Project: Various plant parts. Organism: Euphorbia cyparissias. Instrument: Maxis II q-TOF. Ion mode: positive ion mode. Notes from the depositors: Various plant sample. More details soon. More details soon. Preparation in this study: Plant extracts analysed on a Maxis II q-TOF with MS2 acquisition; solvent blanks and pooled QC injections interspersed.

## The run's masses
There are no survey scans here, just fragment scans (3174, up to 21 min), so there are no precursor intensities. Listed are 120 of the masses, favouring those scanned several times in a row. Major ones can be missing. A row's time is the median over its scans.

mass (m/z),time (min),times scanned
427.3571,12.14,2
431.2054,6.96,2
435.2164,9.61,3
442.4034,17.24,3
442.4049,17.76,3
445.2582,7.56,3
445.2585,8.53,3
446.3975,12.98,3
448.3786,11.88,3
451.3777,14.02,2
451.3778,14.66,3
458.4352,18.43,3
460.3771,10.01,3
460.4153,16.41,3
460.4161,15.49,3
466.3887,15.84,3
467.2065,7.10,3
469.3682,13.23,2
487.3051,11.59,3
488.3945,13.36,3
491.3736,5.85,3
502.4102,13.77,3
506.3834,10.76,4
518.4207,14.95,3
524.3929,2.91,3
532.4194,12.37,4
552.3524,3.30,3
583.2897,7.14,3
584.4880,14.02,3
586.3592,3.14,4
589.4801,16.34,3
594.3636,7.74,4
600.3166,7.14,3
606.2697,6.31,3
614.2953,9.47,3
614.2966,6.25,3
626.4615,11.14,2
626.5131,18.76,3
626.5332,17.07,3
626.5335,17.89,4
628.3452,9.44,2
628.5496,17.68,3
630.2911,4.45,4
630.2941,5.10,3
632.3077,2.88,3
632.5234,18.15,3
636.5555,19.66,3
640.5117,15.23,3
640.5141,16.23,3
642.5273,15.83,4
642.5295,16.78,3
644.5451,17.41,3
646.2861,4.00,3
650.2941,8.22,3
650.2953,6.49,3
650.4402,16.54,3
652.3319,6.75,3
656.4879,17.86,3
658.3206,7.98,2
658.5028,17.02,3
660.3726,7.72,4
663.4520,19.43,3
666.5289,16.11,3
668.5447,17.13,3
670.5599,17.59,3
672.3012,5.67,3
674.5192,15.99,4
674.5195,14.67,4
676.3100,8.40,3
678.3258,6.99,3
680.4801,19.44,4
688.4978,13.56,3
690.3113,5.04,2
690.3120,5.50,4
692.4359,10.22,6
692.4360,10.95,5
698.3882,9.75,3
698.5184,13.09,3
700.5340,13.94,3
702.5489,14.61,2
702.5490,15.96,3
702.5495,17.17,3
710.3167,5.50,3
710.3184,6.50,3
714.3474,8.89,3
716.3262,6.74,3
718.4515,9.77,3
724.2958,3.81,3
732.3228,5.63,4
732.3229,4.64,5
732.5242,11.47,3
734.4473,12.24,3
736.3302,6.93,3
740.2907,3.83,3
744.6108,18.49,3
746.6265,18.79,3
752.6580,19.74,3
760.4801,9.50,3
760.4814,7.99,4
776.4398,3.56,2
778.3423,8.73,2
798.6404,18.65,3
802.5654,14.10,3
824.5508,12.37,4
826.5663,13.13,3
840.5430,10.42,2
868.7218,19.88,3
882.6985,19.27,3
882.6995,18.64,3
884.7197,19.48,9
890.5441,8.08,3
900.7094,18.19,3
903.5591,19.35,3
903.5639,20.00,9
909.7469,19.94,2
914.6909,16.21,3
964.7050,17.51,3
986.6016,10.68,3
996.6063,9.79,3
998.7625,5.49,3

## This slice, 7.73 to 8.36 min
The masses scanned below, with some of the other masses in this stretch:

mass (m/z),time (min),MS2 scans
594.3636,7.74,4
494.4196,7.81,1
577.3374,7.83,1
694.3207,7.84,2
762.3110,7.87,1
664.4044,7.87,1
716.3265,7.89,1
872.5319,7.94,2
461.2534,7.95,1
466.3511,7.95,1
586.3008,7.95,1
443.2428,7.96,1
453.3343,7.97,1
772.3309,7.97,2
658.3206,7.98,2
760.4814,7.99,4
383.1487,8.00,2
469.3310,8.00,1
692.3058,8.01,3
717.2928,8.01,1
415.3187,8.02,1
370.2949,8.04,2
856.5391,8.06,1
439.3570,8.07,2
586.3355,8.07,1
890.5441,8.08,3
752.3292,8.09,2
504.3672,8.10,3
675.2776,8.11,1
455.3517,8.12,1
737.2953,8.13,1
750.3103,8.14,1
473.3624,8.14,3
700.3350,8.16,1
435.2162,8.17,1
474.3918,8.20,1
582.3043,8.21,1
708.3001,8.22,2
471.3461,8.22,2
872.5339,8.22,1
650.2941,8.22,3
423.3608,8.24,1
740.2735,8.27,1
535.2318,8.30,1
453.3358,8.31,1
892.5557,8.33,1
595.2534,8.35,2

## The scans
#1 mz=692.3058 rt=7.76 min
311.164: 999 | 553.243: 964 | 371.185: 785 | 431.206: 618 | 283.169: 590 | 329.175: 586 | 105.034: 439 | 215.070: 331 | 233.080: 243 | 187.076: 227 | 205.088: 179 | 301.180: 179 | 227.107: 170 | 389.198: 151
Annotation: Ion C38H46NO11+, likely [M+NH4]+ of C38H42O11; structure open. Likely class: Prenol lipids.
Peak assignments:
  553.243 = C31H37O9+
  431.206 = C24H31O7+
  371.185 = C22H27O5+
  329.175 = C20H25O4+
  311.164 = C20H23O3+
  301.180 = C19H25O3+
  283.169 = C19H23O2+
  233.080 = C13H13O4+
  227.107 = C15H15O2+
  215.070 = C13H11O3+
  187.076 = C12H11O2+
  105.034 = C7H5O+

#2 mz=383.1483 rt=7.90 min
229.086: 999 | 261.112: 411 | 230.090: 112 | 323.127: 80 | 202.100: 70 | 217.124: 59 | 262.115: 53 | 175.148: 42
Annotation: Ion C22H23O6+, likely [M+H]+ of C22H22O6; structure open.
Peak assignments:
  323.127 = C20H19O4+ (loss of C2H4O2)
  261.112 = C15H17O4+
  229.086 = C14H13O3+
  217.124 = C14H17O2+

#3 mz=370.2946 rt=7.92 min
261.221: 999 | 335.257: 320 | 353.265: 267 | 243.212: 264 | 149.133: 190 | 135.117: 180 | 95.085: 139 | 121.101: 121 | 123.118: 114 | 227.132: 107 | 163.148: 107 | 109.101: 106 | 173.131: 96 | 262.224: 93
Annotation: Ion C21H40NO4+, likely [M+NH4]+ of C21H36O4; structure open.
Peak assignments:
  353.265 = C21H37O4+ (loss of NH3)
  335.257 = C21H35O3+ (loss of H2O + NH3)
  261.221 = C18H29O+
  243.212 = C18H27+
  173.131 = C13H17+
  163.148 = C12H19+
  149.133 = C11H17+
  135.117 = C10H15+
  123.118 = C9H15+
  109.101 = C8H13+
  95.085 = C7H11+

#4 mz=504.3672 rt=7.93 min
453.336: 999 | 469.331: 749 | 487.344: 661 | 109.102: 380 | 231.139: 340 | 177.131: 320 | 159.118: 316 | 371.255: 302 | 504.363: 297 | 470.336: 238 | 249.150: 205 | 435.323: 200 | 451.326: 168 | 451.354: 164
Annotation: Ion formula C30H50NO5+; adduct and structure open.
Peak assignments:
  504.363 = C30H50NO5+ precursor
  487.344 = C30H47O5+ (loss of NH3)
  469.331 = C30H45O4+ (loss of H2O + NH3)
  371.255 = C24H35O3+
  231.139 = C15H19O2+
  159.118 = C12H15+
  109.102 = C8H13+

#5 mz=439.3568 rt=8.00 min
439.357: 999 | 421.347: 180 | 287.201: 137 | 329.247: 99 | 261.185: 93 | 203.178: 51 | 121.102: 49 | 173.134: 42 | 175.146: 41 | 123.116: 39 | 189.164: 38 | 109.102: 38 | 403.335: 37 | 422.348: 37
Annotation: Ion formula C30H47O2+; adduct and structure open.
Peak assignments:
  439.357 = C30H47O2+ precursor
  421.347 = C30H45O+ (loss of H2O)
  403.335 = C30H43+ (loss of 2 H2O)
  329.247 = C22H33O2+
  287.201 = C19H27O2+
  261.185 = C17H25O2+
  203.178 = C15H23+
  189.164 = C14H21+
  175.146 = C13H19+
  123.116 = C9H15+
  109.102 = C8H13+

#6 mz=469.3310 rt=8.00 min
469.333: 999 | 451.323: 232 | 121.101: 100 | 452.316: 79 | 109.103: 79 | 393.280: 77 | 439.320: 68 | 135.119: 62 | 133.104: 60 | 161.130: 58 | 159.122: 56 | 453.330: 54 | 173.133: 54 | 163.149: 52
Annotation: Tentative composition C30H45O4+.

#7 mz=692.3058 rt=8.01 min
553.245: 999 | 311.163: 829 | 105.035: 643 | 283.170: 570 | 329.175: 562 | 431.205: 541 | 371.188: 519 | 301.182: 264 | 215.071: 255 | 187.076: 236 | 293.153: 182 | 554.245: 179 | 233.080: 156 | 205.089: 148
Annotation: Ion formula C38H46NO11+; adduct and structure open. Likely class: Prenol lipids.
Peak assignments:
  553.245 = C31H37O9+
  431.205 = C24H31O7+
  329.175 = C20H25O4+
  311.163 = C20H23O3+
  293.153 = C20H21O2+
  283.170 = C19H23O2+
  233.080 = C13H13O4+
  215.071 = C13H11O3+
  187.076 = C12H11O2+
  105.035 = C7H5O+

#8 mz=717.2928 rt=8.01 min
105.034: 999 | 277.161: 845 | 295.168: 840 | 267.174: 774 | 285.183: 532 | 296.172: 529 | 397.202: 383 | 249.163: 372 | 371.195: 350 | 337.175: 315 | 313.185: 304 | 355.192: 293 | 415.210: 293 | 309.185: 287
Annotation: Ion formula C40H45O12+; adduct and structure open. This ion alone may not settle the call.
Peak assignments:
  415.210 = C24H31O6+
  371.195 = C15H31O10+
  337.175 = C22H25O3+
  313.185 = C13H29O8+
  309.185 = C21H25O2+
  295.168 = C20H23O2+
  285.183 = C19H25O2+
  267.174 = C19H23O+
  249.163 = C19H21+
  105.034 = C7H5O+

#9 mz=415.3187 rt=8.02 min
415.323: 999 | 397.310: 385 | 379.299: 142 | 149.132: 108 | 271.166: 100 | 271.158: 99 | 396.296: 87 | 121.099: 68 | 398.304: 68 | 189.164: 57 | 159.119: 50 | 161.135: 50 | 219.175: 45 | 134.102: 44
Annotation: Tentative composition C27H43O3+.
Peak assignments:
  415.323 = C27H43O3+ precursor
  397.310 = C27H41O2+ (loss of H2O)
  379.299 = C27H39O+ (loss of 2 H2O)
  271.166 = C18H23O2+
  219.175 = C15H23O+
  189.164 = C14H21+
  149.132 = C11H17+
Chance of each structure for C27H42O3 [M+H]+:
  delta7-Dafachronic acid, CC(CCCC(C)C1CCC2C3=CCC4CC(=O)CCC4(C)C3CCC21C)C(=O)O, p=0.13
  25-hydroxy-24-oxocalciol, C=C1CCC(O)CC1=CC=C1CCCC2(C)C1CCC2C(C)CCC(=O)C(C)(C)O, p=0.06
  16-Dehydroepicalcitriol, C=C1C(=CC=C2CCCC3(C)C(C(C)CCCC(C)(C)O)=CCC23)CC(O)CC1O, p=0.05
  something else, p=0.76

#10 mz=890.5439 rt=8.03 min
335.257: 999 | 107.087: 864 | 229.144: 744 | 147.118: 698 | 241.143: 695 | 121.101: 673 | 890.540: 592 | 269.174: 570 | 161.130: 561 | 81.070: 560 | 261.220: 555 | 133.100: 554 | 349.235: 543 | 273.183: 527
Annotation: Tentative composition C45H80NO16+. A better scan would help confirm this.
Peak assignments:
  890.540 = C45H80NO16+ precursor
  349.235 = C21H33O4+
  335.257 = C21H35O3+
  273.183 = C18H25O2+
  269.174 = C15H25O4+
  261.220 = C18H29O+
  241.143 = C13H21O4+
  229.144 = C12H21O4+
  147.118 = C11H15+
  107.087 = C8H11+
  81.070 = C6H9+

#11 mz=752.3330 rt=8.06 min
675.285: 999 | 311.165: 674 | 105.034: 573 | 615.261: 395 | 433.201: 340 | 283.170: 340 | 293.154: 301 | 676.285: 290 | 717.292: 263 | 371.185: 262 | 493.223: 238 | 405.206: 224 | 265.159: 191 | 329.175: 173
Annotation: Ion C40H50NO13+, likely [M+NH4]+ of C40H46O13; structure open.
Peak assignments:
  717.292 = C40H45O12+ (loss of H2O + NH3)
  675.285 = C38H43O11+ (loss of C2H7NO2)
  615.261 = C36H39O9+
  405.206 = C26H29O4+
  371.185 = C22H27O5+
  329.175 = C20H25O4+
  311.165 = C20H23O3+
  293.154 = C20H21O2+
  283.170 = C19H23O2+
  265.159 = C19H21O+
  105.034 = C7H5O+

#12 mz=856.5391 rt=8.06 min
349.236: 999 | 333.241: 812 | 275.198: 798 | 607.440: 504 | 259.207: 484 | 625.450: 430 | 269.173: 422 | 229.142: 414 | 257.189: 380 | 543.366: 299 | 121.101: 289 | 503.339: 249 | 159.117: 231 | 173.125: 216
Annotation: No confident match or formula.

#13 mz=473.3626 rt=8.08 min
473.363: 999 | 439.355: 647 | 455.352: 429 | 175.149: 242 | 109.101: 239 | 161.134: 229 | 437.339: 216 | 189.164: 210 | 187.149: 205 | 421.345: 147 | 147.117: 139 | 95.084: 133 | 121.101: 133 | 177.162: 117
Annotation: Ion formula C30H49O4+; adduct and structure open. Likely class: Prenol lipids.
Peak assignments:
  473.363 = C30H49O4+ precursor
  455.352 = C30H47O3+ (loss of H2O)
  437.339 = C30H45O2+ (loss of 2 H2O)
  189.164 = C14H21+
  187.149 = C14H19+
  177.162 = C13H21+
  175.149 = C13H19+
  161.134 = C12H17+
  147.117 = C11H15+
  109.101 = C8H13+
  95.084 = C7H11+

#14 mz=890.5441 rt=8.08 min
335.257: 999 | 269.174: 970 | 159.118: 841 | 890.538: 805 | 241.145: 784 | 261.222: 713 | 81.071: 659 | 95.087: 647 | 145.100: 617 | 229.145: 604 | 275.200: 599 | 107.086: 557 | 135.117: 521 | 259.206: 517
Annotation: Tentative composition C45H80NO16+.
Peak assignments:
  890.538 = C45H80NO16+ precursor
  335.257 = C21H35O3+
  275.200 = C18H27O2+
  269.174 = C15H25O4+
  261.222 = C18H29O+
  259.206 = C18H27O+
  229.145 = C12H21O4+
  159.118 = C12H15+
  145.100 = C11H13+
  135.117 = C10H15+
  107.086 = C8H11+
  95.087 = C7H11+
  81.071 = C6H9+

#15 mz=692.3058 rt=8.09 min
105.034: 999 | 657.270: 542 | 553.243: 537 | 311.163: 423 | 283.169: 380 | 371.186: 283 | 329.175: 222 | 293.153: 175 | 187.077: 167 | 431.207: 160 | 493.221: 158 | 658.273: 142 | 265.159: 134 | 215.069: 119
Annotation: Ion C38H46NO11+, likely [M+NH4]+ of C38H42O11; structure open. Likely class: Prenol lipids.
Peak assignments:
  657.270 = C38H41O10+ (loss of H2O + NH3)
  553.243 = C31H37O9+
  493.221 = C29H33O7+
  431.207 = C24H31O7+
  371.186 = C22H27O5+
  329.175 = C20H25O4+
  311.163 = C20H23O3+
  293.153 = C20H21O2+
  283.169 = C19H23O2+
  265.159 = C19H21O+
  215.069 = C13H11O3+
  105.034 = C7H5O+

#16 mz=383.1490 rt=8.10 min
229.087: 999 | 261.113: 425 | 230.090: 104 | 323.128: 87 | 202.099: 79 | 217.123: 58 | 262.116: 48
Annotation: Ion C22H23O6+, likely [M+H]+ of C22H22O6; structure open.
Peak assignments:
  323.128 = C20H19O4+ (loss of C2H4O2)
  261.113 = C15H17O4+
  229.087 = C14H13O3+
  217.123 = C14H17O2+

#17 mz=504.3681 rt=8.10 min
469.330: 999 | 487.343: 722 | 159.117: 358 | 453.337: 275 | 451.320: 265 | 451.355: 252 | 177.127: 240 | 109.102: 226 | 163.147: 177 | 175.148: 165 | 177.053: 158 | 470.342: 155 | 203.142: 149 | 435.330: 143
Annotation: Ion C30H50NO5+, likely [M+NH4]+ of C30H46O5; structure open.
Peak assignments:
  487.343 = C30H47O5+ (loss of NH3)
  469.330 = C30H45O4+ (loss of H2O + NH3)
  451.320 = C30H43O3+ (loss of 2 H2O + NH3)
  203.142 = C14H19O+
  177.127 = C12H17O+
  177.053 = C10H9O3+
  175.148 = C13H19+
  163.147 = C12H19+
  159.117 = C12H15+
  109.102 = C8H13+

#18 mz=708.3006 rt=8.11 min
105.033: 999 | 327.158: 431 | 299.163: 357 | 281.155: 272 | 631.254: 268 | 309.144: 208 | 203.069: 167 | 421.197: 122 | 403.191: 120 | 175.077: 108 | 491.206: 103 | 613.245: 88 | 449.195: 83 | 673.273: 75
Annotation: Ion formula C38H46NO12+; adduct and structure open.
Peak assignments:
  631.254 = C36H39O10+ (loss of C2H7NO2)
  613.245 = C36H37O9+
  449.195 = C27H29O6+
  421.197 = C26H29O5+
  403.191 = C26H27O4+
  327.158 = C20H23O4+
  299.163 = C19H23O3+
  281.155 = C19H21O2+
  203.069 = C12H11O3+
  175.077 = C11H11O2+
  105.033 = C7H5O+

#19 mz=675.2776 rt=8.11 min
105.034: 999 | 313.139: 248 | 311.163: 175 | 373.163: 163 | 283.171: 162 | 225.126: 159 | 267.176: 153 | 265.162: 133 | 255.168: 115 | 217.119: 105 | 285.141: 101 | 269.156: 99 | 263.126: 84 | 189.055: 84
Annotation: Tentative composition C38H43O11+. This ion alone may not settle the call.
Peak assignments:
  373.163 = C21H25O6+
  313.139 = C19H21O4+
  311.163 = C20H23O3+
  283.171 = C19H23O2+
  267.176 = C19H23O+
  265.162 = C12H25O6+
  263.126 = C15H19O4+
  225.126 = C16H17O+
  217.119 = C14H17O2+
  189.055 = C11H9O3+
  105.034 = C7H5O+

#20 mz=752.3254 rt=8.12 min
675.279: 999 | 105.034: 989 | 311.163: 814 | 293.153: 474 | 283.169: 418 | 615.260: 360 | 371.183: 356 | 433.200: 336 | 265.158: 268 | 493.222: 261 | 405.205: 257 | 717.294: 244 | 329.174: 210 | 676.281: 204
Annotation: Ion C40H50NO13+, likely [M+NH4]+ of C40H46O13; structure open.
Peak assignments:
  717.294 = C40H45O12+ (loss of H2O + NH3)
  675.279 = C38H43O11+ (loss of C2H7NO2)
  615.260 = C36H39O9+
  433.200 = C27H29O5+
  405.205 = C26H29O4+
  371.183 = C22H27O5+
  329.174 = C20H25O4+
  311.163 = C20H23O3+
  293.153 = C20H21O2+
  283.169 = C19H23O2+
  265.158 = C19H21O+
  105.034 = C7H5O+

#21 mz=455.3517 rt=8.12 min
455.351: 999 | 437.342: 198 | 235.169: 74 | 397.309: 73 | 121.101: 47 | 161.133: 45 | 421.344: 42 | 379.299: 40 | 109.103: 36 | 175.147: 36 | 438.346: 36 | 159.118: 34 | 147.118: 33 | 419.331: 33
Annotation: Ion formula C30H47O3+; adduct and structure open.
Peak assignments:
  455.351 = C30H47O3+ precursor
  437.342 = C30H45O2+ (loss of H2O)
  419.331 = C30H43O+ (loss of 2 H2O)
  397.309 = C27H41O2+ (loss of C3H6O)
  379.299 = C27H39O+ (loss of C3H8O2)
  235.169 = C15H23O2+
  175.147 = C13H19+
  161.133 = C12H17+
  159.118 = C12H15+
  147.118 = C11H15+

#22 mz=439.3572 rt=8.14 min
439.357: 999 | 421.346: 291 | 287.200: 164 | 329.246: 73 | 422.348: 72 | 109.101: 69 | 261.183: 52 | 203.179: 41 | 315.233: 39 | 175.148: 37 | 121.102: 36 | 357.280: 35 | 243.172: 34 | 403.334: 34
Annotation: Ion formula C30H47O2+; adduct and structure open.
Peak assignments:
  439.357 = C30H47O2+ precursor
  421.346 = C30H45O+ (loss of H2O)
  403.334 = C30H43+ (loss of 2 H2O)
  357.280 = C24H37O2+ (loss of C6H10)
  329.246 = C22H33O2+
  315.233 = C21H31O2+
  287.200 = C19H27O2+
  261.183 = C17H25O2+
  243.172 = C17H23O+
  203.179 = C15H23+
  175.148 = C13H19+
  109.101 = C8H13+

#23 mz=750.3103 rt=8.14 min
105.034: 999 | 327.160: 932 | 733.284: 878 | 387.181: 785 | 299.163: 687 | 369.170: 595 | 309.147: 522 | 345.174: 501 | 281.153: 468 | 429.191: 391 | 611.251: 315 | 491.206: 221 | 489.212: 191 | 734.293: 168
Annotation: Ion C40H48NO13+, likely [M+NH4]+ of C40H44O13; structure open.
Peak assignments:
  733.284 = C40H45O13+ (loss of NH3)
  611.251 = C33H39O11+
  489.212 = C26H33O9+
  369.170 = C22H25O5+
  345.174 = C13H29O10+
  327.160 = C20H23O4+
  309.147 = C20H21O3+
  299.163 = C19H23O3+
  281.153 = C19H21O2+
  105.034 = C7H5O+
Chance of each structure for C40H44O13 [M+NH4]+:
  C=C1C(OC(=O)c2ccccc2)C(OC(C)=O)C(=O)C(C)(C)C=CC(C)C(=O)C2(OC(C)=O)CC(C)(O)C(OC(C)=O)C2C1OC(=O)c1ccccc1, p=0.07
  CC(=O)OC1C(=O)C2(C)C(O)CC3OCC3(OC(C)=O)C2C(OC(=O)c2ccccc2)C2(O)CC(OC(=O)C3OC3c3ccccc3)C(C)=C1C2(C)C, p=0.05
  something else, p=0.88

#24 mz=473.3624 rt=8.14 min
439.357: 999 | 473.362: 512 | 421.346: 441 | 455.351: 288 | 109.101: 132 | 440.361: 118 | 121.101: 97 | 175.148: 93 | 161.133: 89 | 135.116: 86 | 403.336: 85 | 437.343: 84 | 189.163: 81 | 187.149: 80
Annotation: Ion formula C30H49O4+; adduct and structure open.

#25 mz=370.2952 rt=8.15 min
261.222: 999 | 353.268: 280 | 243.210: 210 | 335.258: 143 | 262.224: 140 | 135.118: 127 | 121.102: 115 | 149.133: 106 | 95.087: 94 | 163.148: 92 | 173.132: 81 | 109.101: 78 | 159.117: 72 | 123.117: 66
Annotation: Ion C21H40NO4+, likely [M+NH4]+ of C21H36O4; structure open.
Peak assignments:
  353.268 = C21H37O4+ (loss of NH3)
  335.258 = C21H35O3+ (loss of H2O + NH3)
  261.222 = C18H29O+
  243.210 = C18H27+
  173.132 = C13H17+
  163.148 = C12H19+
  159.117 = C12H15+
  149.133 = C11H17+
  135.118 = C10H15+
  123.117 = C9H15+
  109.101 = C8H13+
  95.087 = C7H11+

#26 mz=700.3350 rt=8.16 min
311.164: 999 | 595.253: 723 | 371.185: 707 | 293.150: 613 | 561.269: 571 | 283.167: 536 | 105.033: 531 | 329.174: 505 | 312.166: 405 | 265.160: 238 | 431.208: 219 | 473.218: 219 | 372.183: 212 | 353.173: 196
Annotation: Tentative composition C37H50NO12+. A better scan would help confirm this.
Peak assignments:
  595.253 = C33H39O10+
  561.269 = C30H41O10+
  473.218 = C26H33O8+
  371.185 = C22H27O5+
  353.173 = C22H25O4+
  329.174 = C20H25O4+
  311.164 = C20H23O3+
  293.150 = C20H21O2+
  283.167 = C19H23O2+
  265.160 = C19H21O+
  105.033 = C7H5O+

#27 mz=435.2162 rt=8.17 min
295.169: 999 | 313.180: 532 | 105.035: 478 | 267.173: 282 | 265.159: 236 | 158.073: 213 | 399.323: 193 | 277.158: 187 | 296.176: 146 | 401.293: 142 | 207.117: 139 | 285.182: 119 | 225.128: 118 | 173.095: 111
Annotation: Tentative composition C27H31O5+.
Peak assignments:
  313.180 = C20H25O3+
  295.169 = C20H23O2+
  285.182 = C19H25O2+
  277.158 = C20H21O+
  267.173 = C19H23O+
  265.159 = C19H21O+
  225.128 = C16H17O+
  207.117 = C16H15+
  173.095 = C12H13O+
  105.035 = C7H5O+

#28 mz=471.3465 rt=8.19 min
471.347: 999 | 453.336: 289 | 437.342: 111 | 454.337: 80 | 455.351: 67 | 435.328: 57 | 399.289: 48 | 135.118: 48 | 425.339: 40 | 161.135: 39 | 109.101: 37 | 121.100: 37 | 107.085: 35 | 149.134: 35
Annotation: Ion formula C30H47O4+; adduct and structure open.
Peak assignments:
  471.347 = C30H47O4+ precursor
  453.336 = C30H45O3+ (loss of H2O)
  435.328 = C30H43O2+ (loss of 2 H2O)
  425.339 = C29H45O2+ (loss of CH2O2)
  399.289 = C26H39O3+ (loss of C4H8O)
  135.118 = C10H15+
  109.101 = C8H13+
  107.085 = C8H11+

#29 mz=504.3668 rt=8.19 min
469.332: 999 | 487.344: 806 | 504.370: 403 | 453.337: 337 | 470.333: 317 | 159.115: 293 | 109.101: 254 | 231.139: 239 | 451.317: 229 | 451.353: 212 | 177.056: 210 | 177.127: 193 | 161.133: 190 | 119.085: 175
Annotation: Ion C30H50NO5+, likely [M+NH4]+ of C30H46O5; structure open.
Peak assignments:
  504.370 = C30H50NO5+ precursor
  487.344 = C30H47O5+ (loss of NH3)
  469.332 = C30H45O4+ (loss of H2O + NH3)
  451.317 = C30H43O3+ (loss of 2 H2O + NH3)
  231.139 = C15H19O2+
  177.127 = C12H17O+
  177.056 = C10H9O3+
  161.133 = C12H17+
  159.115 = C12H15+
  119.085 = C9H11+
  109.101 = C8H13+

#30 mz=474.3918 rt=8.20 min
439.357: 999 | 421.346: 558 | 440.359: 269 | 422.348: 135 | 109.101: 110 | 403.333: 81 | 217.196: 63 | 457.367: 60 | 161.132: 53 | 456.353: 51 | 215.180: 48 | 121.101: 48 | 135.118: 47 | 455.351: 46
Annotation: Ion C30H52NO3+, likely [M+NH4]+ of C30H48O3; structure open.
Peak assignments:
  457.367 = C30H49O3+ (loss of NH3)
  439.357 = C30H47O2+ (loss of H2O + NH3)
  421.346 = C30H45O+ (loss of 2 H2O + NH3)
  403.333 = C30H43+
  217.196 = C16H25+
  215.180 = C16H23+
  161.132 = C12H17+
  135.118 = C10H15+
  109.101 = C8H13+

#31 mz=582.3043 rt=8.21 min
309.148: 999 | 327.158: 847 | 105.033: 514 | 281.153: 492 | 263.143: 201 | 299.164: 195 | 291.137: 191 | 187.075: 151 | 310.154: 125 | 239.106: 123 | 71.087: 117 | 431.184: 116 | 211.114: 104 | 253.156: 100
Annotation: Ion C33H44NO8+, likely [M+NH4]+ of C33H40O8; structure open. A better scan would help confirm this.
Peak assignments:
  327.158 = C20H23O4+
  309.148 = C20H21O3+
  299.164 = C19H23O3+
  291.137 = C20H19O2+
  281.153 = C19H21O2+
  263.143 = C19H19O+
  253.156 = C18H21O+
  239.106 = C16H15O2+
  211.114 = C15H15O+
  187.075 = C12H11O2+
  105.033 = C7H5O+
  71.087 = C5H11+

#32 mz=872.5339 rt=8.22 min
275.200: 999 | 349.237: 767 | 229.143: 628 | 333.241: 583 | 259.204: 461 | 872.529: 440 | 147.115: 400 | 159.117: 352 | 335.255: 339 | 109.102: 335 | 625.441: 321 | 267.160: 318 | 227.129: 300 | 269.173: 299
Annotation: Tentative composition C45H78NO15+. A better scan would help confirm this.
Peak assignments:
  872.529 = C45H78NO15+ precursor
  349.237 = C21H33O4+
  335.255 = C21H35O3+
  333.241 = C21H33O3+
  275.200 = C18H27O2+
  269.173 = C15H25O4+
  267.160 = C15H23O4+
  259.204 = C18H27O+
  229.143 = C12H21O4+
  227.129 = C12H19O4+
  159.117 = C12H15+
  147.115 = C11H15+
  109.102 = C8H13+

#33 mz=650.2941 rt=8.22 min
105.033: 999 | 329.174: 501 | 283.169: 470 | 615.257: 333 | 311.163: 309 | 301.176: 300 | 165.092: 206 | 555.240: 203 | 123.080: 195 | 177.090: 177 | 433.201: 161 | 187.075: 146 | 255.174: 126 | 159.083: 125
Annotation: Precursor loses H2O + NH3 to 615.257. Ranked ion formulas (unconfirmed): C36H44NO10+, score 0.23.

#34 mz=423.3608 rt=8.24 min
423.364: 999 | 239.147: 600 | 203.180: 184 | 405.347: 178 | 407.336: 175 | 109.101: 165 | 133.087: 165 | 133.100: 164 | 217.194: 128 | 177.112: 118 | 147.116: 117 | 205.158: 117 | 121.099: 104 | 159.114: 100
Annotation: Ion formula C30H47O+; adduct and structure open.
Peak assignments:
  423.364 = C30H47O+ precursor
  405.347 = C30H45+ (loss of H2O)
  217.194 = C16H25+
  205.158 = C14H21O+
  203.180 = C15H23+
  147.116 = C11H15+
  109.101 = C8H13+

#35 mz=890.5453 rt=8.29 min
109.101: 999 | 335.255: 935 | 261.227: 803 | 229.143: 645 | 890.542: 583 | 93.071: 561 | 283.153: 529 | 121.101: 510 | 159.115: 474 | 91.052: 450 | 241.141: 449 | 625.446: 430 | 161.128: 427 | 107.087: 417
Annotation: Tentative composition C45H80NO16+. A better scan would help confirm this.
Peak assignments:
  890.542 = C45H80NO16+ precursor
  625.446 = C32H65O11+
  335.255 = C21H35O3+
  283.153 = C15H23O5+
  241.141 = C13H21O4+
  229.143 = C12H21O4+
  159.115 = C12H15+
  109.101 = C8H13+
  107.087 = C8H11+
  93.071 = C7H9+

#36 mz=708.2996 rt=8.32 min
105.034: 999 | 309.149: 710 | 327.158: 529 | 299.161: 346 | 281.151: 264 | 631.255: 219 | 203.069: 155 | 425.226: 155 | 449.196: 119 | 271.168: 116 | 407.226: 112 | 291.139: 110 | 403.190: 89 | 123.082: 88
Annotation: Ion C38H46NO12+, likely [M+NH4]+ of C38H42O12; structure open.
Peak assignments:
  631.255 = C36H39O10+ (loss of C2H7NO2)
  403.190 = C26H27O4+
  327.158 = C20H23O4+
  309.149 = C20H21O3+
  299.161 = C19H23O3+
  291.139 = C20H19O2+
  281.151 = C19H21O2+
  271.168 = C18H23O2+
  203.069 = C12H11O3+
  105.034 = C7H5O+
Chance of each structure for C38H42O12 [M+NH4]+:
  CC(=O)OC1CC2(O)C(OC(=O)c3ccccc3)C3C4(OC(C)=O)COC4CC(O)C3(C)C(=O)C(OC(=O)c3ccccc3)C(=C1C)C2(C)C, p=0.19
  C=C1C(OC(=O)c2ccccc2)C(OC(C)=O)C(=O)C(C)(C)C=CC(C)C(=O)C2(O)CC(C)(O)C(OC(=O)c3ccccc3)C2C1OC(C)=O, p=0.03
  something else, p=0.78

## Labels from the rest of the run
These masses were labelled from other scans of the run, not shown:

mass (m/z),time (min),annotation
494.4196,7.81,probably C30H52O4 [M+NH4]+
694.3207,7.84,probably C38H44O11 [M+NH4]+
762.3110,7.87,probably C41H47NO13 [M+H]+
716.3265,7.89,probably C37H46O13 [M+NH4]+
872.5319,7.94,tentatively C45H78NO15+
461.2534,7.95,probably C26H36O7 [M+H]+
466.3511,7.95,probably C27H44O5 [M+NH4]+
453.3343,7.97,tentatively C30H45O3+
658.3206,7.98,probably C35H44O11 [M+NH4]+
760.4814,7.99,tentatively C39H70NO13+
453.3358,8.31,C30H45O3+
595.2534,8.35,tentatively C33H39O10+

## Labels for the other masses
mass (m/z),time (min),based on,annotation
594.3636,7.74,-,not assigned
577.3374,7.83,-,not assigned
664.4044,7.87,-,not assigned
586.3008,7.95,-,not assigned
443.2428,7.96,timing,probably [M+H-H2O]+ of the molecule that gives 461.2534 (C26H36O7)
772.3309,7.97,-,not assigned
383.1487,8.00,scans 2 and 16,probably C22H22O6 [M+H]+
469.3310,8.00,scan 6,tentatively C30H45O4+
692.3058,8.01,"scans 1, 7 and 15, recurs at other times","probably C38H42O11 [M+NH4]+ (perhaps background, or a peak's tail)"
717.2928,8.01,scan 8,probably C40H45O12+
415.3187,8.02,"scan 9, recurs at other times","tentatively C27H43O3+ (perhaps background, or a peak's tail)"
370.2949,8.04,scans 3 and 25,probably C21H36O4 [M+NH4]+
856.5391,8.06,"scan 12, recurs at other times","not assigned (perhaps background, or a peak's tail)"
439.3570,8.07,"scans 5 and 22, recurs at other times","C30H47O2+ (perhaps background, or a peak's tail)"
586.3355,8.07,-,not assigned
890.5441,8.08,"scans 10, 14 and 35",tentatively C45H80NO16+
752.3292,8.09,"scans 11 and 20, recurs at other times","probably C40H46O13 [M+NH4]+ (perhaps background, or a peak's tail)"
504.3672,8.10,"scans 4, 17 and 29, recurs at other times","probably C30H46O5 [M+NH4]+ (perhaps background, or a peak's tail)"
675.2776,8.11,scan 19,tentatively C38H43O11+
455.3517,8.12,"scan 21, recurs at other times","C30H47O3+ (perhaps background, or a peak's tail)"
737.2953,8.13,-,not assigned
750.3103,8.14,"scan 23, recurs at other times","probably C40H44O13 [M+NH4]+ (perhaps background, or a peak's tail)"
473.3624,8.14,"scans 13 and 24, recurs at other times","C30H49O4+ (perhaps background, or a peak's tail)"
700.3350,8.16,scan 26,tentatively C37H50NO12+
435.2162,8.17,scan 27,tentatively C27H31O5+
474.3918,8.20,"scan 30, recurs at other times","probably C30H48O3 [M+NH4]+ (perhaps background, or a peak's tail)"
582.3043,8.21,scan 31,probably C33H40O8 [M+NH4]+
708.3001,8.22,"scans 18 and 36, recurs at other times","probably C38H42O12 [M+NH4]+ (perhaps background, or a peak's tail)"
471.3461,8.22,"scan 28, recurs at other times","C30H47O4+ (perhaps background, or a peak's tail)"
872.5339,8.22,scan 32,tentatively C45H78NO15+
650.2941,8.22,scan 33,not assigned
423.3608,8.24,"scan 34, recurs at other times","C30H47O+ (perhaps background, or a peak's tail)"
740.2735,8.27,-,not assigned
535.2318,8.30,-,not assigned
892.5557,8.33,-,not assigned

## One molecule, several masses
- At 7.95 min, 2 masses probably come from one molecule, C26H36O7: 461.2534 [M+H]+ and 443.2428 [M+H-H2O]+.